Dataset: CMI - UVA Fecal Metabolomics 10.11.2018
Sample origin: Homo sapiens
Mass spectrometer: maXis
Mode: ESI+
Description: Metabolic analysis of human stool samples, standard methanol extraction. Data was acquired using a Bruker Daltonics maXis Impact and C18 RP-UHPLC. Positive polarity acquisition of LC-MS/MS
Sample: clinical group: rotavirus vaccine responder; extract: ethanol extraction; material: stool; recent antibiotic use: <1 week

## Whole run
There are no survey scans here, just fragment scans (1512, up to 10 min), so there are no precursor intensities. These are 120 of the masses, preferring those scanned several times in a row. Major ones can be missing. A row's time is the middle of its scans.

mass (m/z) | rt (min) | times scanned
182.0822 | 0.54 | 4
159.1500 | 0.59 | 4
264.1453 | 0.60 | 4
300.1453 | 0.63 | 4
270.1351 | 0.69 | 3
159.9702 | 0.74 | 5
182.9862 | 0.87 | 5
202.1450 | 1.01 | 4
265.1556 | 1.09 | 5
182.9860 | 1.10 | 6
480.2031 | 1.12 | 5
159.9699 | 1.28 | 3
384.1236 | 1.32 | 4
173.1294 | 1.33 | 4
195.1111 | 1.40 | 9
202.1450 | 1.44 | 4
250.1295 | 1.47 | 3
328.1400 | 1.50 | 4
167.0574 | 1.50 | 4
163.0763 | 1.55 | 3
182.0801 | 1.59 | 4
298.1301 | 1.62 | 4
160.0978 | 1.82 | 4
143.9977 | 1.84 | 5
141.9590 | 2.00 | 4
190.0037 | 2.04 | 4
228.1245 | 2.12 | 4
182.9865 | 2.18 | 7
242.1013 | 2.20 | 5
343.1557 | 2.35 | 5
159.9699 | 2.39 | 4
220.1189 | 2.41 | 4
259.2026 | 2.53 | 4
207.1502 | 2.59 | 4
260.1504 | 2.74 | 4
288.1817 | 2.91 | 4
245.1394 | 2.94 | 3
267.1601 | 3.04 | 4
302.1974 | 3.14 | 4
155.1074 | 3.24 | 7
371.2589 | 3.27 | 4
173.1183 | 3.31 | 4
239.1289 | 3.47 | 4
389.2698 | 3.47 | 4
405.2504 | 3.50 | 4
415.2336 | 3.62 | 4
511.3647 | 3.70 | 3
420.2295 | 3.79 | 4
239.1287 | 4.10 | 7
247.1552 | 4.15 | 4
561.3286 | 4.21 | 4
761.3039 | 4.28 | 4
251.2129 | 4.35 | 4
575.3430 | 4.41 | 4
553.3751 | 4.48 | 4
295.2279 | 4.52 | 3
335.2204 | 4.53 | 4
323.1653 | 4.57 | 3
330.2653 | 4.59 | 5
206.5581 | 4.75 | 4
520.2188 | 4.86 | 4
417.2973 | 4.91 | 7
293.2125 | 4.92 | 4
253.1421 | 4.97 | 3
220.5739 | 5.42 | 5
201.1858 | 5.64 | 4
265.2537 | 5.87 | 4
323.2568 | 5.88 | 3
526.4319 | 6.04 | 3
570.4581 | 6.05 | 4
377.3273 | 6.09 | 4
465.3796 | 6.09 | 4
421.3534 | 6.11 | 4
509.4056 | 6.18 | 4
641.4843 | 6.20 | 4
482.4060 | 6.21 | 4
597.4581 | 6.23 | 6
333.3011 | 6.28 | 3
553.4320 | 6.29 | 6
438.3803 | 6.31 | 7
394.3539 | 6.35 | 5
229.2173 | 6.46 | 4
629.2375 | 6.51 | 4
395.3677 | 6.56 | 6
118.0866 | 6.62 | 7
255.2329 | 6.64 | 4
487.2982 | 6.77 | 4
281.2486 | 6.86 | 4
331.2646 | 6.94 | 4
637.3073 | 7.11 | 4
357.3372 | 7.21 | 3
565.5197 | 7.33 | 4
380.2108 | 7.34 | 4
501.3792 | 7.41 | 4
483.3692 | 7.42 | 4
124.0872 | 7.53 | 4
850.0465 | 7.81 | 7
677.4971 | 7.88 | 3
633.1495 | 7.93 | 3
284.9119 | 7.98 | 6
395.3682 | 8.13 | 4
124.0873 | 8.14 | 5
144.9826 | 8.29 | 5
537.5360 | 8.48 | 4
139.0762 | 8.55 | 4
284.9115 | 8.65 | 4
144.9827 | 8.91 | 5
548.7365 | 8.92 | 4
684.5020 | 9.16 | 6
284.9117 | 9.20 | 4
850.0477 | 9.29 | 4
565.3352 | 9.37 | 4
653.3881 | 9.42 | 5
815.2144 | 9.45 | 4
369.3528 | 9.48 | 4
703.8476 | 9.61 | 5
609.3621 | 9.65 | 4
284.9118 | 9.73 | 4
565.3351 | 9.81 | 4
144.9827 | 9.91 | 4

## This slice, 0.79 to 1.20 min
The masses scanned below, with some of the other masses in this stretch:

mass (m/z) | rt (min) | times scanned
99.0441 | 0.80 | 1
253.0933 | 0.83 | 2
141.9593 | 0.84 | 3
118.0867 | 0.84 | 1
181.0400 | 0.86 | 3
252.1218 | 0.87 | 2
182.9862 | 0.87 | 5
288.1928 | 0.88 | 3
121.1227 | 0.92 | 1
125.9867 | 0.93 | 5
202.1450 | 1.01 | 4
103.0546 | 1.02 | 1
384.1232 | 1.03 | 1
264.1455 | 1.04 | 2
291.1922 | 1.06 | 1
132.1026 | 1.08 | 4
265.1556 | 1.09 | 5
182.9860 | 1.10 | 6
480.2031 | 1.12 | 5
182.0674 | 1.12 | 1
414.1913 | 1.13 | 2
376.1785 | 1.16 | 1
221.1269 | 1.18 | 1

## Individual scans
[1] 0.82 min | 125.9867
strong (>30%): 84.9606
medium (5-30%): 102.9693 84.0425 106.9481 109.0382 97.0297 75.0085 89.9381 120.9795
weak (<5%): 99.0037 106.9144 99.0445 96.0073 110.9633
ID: Probably not a sample metabolite as such: calcium adduct ion, CaC3H4NO2+. Confidence 0.65.

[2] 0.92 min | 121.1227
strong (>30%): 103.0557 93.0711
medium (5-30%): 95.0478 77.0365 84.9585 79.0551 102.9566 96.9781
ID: Best ion formula, uncertain: C6H17O2+. Another ion of the same compound would help confirm this.

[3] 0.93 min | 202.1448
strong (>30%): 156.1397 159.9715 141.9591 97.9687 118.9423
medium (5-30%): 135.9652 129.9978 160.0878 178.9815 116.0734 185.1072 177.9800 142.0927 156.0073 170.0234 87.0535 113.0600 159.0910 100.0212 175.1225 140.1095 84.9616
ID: Neutral losses: CH2O2 to 156.1397. By mass alone: 113.0600 C6H9O2+.

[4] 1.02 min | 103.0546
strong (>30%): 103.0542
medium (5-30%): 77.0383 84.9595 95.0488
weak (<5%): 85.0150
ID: Ion formula C8H7+; adduct and structure open. May be an in-source fragment.

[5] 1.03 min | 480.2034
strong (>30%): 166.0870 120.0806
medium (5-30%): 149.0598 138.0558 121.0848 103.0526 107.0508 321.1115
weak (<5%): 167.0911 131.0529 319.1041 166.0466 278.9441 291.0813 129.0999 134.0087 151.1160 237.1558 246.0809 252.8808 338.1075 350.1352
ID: By mass alone: 166.0870 C9H12NO2+, 138.0558 C7H8NO2+, 120.0806 C8H10N+. Commonly read as 120.0806 (phenylalanine immonium), though other structures fit.

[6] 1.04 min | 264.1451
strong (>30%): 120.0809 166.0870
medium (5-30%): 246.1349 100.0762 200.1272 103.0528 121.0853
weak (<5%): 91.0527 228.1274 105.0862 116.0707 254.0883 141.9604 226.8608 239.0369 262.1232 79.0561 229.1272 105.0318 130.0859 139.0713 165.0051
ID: Ion formula C11H22NO6+; adduct and structure open. A better scan would help confirm this. Confidence 0.95.
Annotated peaks:
100.0762: C5H10NO+ loss of C6H12O5
120.0809: C8H10N+
166.0870: C9H12NO2+
246.1349: C11H20NO5+ loss of H2O

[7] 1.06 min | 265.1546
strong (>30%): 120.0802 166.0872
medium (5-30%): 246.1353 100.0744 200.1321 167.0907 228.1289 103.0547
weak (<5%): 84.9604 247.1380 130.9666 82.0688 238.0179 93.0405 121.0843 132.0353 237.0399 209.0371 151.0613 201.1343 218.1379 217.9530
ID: C14H21N2O3+; most likely C14H20N2O3 as [M+H]+. No structure assigned. Confidence 0.70. Class: Carboxylic acids and derivatives. A better scan would help confirm this.
Annotated peaks:
103.0547: C8H7+ loss of C6H14N2O3
120.0802: C8H10N+ loss of C6H11NO3
166.0872: C9H12NO2+ loss of C5H9NO
200.1321: C13H16N2+•
Chance of each structure for C14H20N2O3 [M+H]+:
2-(5-aminopentanoylamino)-3-phenylpropanoic acid, NCCCCC(=O)NC(Cc1ccccc1)C(=O)O 0.23
other 0.77

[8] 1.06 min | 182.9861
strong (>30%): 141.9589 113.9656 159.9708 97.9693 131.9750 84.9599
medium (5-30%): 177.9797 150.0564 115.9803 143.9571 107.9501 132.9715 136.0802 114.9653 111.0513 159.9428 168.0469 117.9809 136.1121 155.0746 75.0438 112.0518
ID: Reads as inorganic or metal-containing ion. Confidence 0.65.

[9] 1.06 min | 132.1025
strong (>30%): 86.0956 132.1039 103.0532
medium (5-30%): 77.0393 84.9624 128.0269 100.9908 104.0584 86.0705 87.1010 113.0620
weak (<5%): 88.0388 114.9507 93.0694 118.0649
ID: Neutral losses: CH2O2 to 86.0956.

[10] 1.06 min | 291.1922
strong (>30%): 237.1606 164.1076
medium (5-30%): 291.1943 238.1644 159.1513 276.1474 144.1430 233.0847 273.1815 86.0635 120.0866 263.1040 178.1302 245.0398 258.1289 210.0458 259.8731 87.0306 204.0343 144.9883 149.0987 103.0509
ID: Best ion formula, uncertain: C13H27N2O5+. Confidence 0.53.
Annotated peaks:
103.0509: C3H7N2O2+ loss of C10H20O3
164.1076: C10H14NO+
237.1606: C13H21N2O2+ loss of 3 H2O
273.1815: C13H25N2O4+ loss of H2O
291.1943: precursor

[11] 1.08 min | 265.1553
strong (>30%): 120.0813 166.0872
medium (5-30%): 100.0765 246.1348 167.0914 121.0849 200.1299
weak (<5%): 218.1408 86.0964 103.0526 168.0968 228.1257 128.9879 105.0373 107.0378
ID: [M+H]+ of C14H20N2O3; a weak lead is 2-(5-aminopentanoylamino)-3-phenylpropanoic acid, NCCCCC(=O)NC(Cc1ccccc1)C(=O)O or something close to it. Confidence 0.51.
Annotated peaks:
86.0964: C5H12N+ loss of C9H9NO3
100.0765: C5H10NO+ loss of C9H11NO2
120.0813: C8H10N+ loss of C6H11NO3
166.0872: C9H12NO2+ loss of C5H9NO
Chance of each structure for C14H20N2O3 [M+H]+:
2-(5-aminopentanoylamino)-3-phenylpropanoic acid, NCCCCC(=O)NC(Cc1ccccc1)C(=O)O 0.24
2-(4-aminopentanoylamino)-3-phenylpropanoic acid, CC(N)CCC(=O)NC(Cc1ccccc1)C(=O)O 0.11
2-[(4-amino-2-methylbutanoyl)amino]-3-phenylpropanoic acid, CC(CCN)C(=O)NC(Cc1ccccc1)C(=O)O 0.04
other 0.61

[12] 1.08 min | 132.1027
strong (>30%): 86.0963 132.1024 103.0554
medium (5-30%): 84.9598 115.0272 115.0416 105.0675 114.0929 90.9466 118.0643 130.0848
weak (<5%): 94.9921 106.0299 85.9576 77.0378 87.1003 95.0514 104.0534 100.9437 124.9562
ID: [M+H]+ of C6H13NO2; a weak lead is Leucine, CC(C)CC(N)C(=O)O or something close to it. Confidence 0.54. Class: Carboxylic acids and derivatives. A better scan would help confirm this.
Annotated peaks:
86.0963: C5H12N+ loss of CH2O2
132.1024: precursor

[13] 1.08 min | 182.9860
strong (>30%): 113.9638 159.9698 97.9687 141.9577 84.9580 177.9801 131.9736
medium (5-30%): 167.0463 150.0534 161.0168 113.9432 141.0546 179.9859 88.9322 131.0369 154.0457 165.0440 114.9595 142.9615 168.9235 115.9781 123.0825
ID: Reads as inorganic or metal-containing ion. Confidence 0.80.

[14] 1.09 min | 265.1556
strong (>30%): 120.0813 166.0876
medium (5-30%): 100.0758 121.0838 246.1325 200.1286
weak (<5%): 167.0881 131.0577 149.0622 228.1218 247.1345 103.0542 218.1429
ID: C14H21N2O3+; most likely C14H20N2O3 as [M+H]+. No structure assigned. Confidence 0.74. Class: Carboxylic acids and derivatives. A better scan would help confirm this.
Annotated peaks:
100.0758: C5H10NO+ loss of C9H11NO2
120.0813: C8H10N+ loss of C6H11NO3
166.0876: C9H12NO2+ loss of C5H9NO
200.1286: C10H18NO3+ loss of C4H3N
Chance of each structure for C14H20N2O3 [M+H]+:
2-(5-aminopentanoylamino)-3-phenylpropanoic acid, NCCCCC(=O)NC(Cc1ccccc1)C(=O)O 0.26
2-(4-aminopentanoylamino)-3-phenylpropanoic acid, CC(N)CCC(=O)NC(Cc1ccccc1)C(=O)O 0.03
other 0.71

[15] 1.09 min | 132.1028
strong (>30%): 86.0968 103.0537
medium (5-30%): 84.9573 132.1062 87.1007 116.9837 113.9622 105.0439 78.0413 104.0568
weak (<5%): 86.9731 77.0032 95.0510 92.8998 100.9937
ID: [M+H]+ of C6H13NO2; a weak lead is Leucine, CC(C)CC(N)C(=O)O or something close to it. A better scan would help confirm this. Confidence 0.54.
Annotated peaks:
86.0968: C5H12N+ loss of CH2O2

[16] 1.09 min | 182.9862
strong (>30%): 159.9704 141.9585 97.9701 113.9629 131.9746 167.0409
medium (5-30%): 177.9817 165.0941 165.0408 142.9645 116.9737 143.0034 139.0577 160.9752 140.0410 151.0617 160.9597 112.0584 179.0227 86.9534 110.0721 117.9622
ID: Reads as inorganic or metal-containing ion. A better scan would help confirm this. Confidence 0.78.

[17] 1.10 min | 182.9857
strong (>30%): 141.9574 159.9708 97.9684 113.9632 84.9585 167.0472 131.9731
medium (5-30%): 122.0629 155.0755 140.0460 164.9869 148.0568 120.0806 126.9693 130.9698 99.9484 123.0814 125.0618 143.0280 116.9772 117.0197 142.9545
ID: Reads as inorganic or metal-containing ion. Confidence 0.65.

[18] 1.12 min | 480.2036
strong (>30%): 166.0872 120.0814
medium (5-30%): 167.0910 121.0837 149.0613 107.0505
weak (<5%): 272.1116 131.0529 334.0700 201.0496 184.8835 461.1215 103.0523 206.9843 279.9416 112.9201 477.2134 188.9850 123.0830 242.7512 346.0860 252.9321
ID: By mass alone: 166.0872 C9H12NO2+, 120.0814 C8H10N+. Commonly read as 120.0814 (phenylalanine immonium), though other structures fit.

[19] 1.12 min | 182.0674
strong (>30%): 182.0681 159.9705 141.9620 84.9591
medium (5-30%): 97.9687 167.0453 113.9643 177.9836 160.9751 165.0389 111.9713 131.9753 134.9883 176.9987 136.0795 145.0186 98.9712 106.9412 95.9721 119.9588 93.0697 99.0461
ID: Not annotated.

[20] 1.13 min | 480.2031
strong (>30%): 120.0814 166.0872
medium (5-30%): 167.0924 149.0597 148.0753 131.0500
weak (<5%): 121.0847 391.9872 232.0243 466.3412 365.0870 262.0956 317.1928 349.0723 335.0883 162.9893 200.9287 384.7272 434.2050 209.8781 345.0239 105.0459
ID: By mass alone: 166.0872 C9H12NO2+, 120.0814 C8H10N+. Commonly read as 120.0814 (phenylalanine immonium), though other structures fit.

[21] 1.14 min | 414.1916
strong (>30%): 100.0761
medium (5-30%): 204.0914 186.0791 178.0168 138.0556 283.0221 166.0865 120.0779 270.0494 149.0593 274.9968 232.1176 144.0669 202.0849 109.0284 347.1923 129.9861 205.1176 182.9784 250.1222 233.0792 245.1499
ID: By mass alone: 138.0556 C7H8NO2+, 100.0761 C5H10NO+.

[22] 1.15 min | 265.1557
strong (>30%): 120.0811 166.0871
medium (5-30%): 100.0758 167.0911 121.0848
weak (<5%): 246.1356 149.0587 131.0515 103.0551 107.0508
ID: [M+H]+ of C14H20N2O3; a weak lead is 2-(5-aminopentanoylamino)-3-phenylpropanoic acid, NCCCCC(=O)NC(Cc1ccccc1)C(=O)O or something close to it. Confidence 0.52. Class: Carboxylic acids and derivatives.
Annotated peaks:
100.0758: C5H10NO+ loss of C9H11NO2
120.0811: C8H10N+ loss of C6H11NO3
166.0871: C9H12NO2+ loss of C5H9NO
Chance of each structure for C14H20N2O3 [M+H]+:
2-(5-aminopentanoylamino)-3-phenylpropanoic acid, NCCCCC(=O)NC(Cc1ccccc1)C(=O)O 0.24
2-(4-aminopentanoylamino)-3-phenylpropanoic acid, CC(N)CCC(=O)NC(Cc1ccccc1)C(=O)O 0.11
2-[(4-amino-2-methylbutanoyl)amino]-3-phenylpropanoic acid, CC(CCN)C(=O)NC(Cc1ccccc1)C(=O)O 0.04
other 0.61

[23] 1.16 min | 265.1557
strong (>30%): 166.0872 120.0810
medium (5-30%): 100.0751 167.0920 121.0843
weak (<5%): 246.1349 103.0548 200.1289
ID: [M+H]+ of C14H20N2O3; a weak lead is 2-(5-aminopentanoylamino)-3-phenylpropanoic acid, NCCCCC(=O)NC(Cc1ccccc1)C(=O)O or something close to it. Confidence 0.52.
Annotated peaks:
100.0751: C5H10NO+ loss of C9H11NO2
120.0810: C8H10N+ loss of C6H11NO3
166.0872: C9H12NO2+ loss of C5H9NO
Chance of each structure for C14H20N2O3 [M+H]+:
2-(5-aminopentanoylamino)-3-phenylpropanoic acid, NCCCCC(=O)NC(Cc1ccccc1)C(=O)O 0.24
2-(4-aminopentanoylamino)-3-phenylpropanoic acid, CC(N)CCC(=O)NC(Cc1ccccc1)C(=O)O 0.11
2-[(4-amino-2-methylbutanoyl)amino]-3-phenylpropanoic acid, CC(CCN)C(=O)NC(Cc1ccccc1)C(=O)O 0.04
other 0.61

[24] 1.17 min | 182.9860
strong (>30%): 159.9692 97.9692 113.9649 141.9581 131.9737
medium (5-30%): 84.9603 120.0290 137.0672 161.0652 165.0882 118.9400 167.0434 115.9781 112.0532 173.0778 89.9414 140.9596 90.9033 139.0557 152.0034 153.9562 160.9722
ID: Reads as inorganic or metal-containing ion. Confidence 0.65.

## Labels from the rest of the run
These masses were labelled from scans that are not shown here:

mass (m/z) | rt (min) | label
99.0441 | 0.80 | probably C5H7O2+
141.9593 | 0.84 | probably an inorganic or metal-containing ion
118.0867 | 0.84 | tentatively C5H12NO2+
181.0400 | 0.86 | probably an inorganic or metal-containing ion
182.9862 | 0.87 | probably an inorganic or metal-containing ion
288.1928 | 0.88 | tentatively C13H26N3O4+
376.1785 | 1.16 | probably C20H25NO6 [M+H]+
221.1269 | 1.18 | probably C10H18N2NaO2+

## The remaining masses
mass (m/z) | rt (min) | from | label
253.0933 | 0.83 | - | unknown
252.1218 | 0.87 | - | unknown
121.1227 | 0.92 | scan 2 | tentatively C6H17O2+
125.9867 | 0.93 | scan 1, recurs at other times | probably a calcium adduct ion (perhaps background, or a peak's tail)
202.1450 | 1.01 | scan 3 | unknown
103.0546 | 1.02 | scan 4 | probably C8H7+
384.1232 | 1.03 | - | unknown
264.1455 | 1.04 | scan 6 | probably C11H22NO6+
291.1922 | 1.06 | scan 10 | tentatively C13H27N2O5+
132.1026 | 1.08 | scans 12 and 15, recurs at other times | tentatively Leucine or an isomer, C6H13NO2 [M+H]+ (perhaps background, or a peak's tail)
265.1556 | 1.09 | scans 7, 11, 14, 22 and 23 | tentatively 2-(5-aminopentanoylamino)-3-phenylpropanoic acid or an isomer, C14H20N2O3 [M+H]+
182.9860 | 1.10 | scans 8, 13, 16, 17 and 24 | probably an inorganic or metal-containing ion
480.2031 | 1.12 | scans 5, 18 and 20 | unknown
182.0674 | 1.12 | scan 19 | unknown
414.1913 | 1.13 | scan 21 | unknown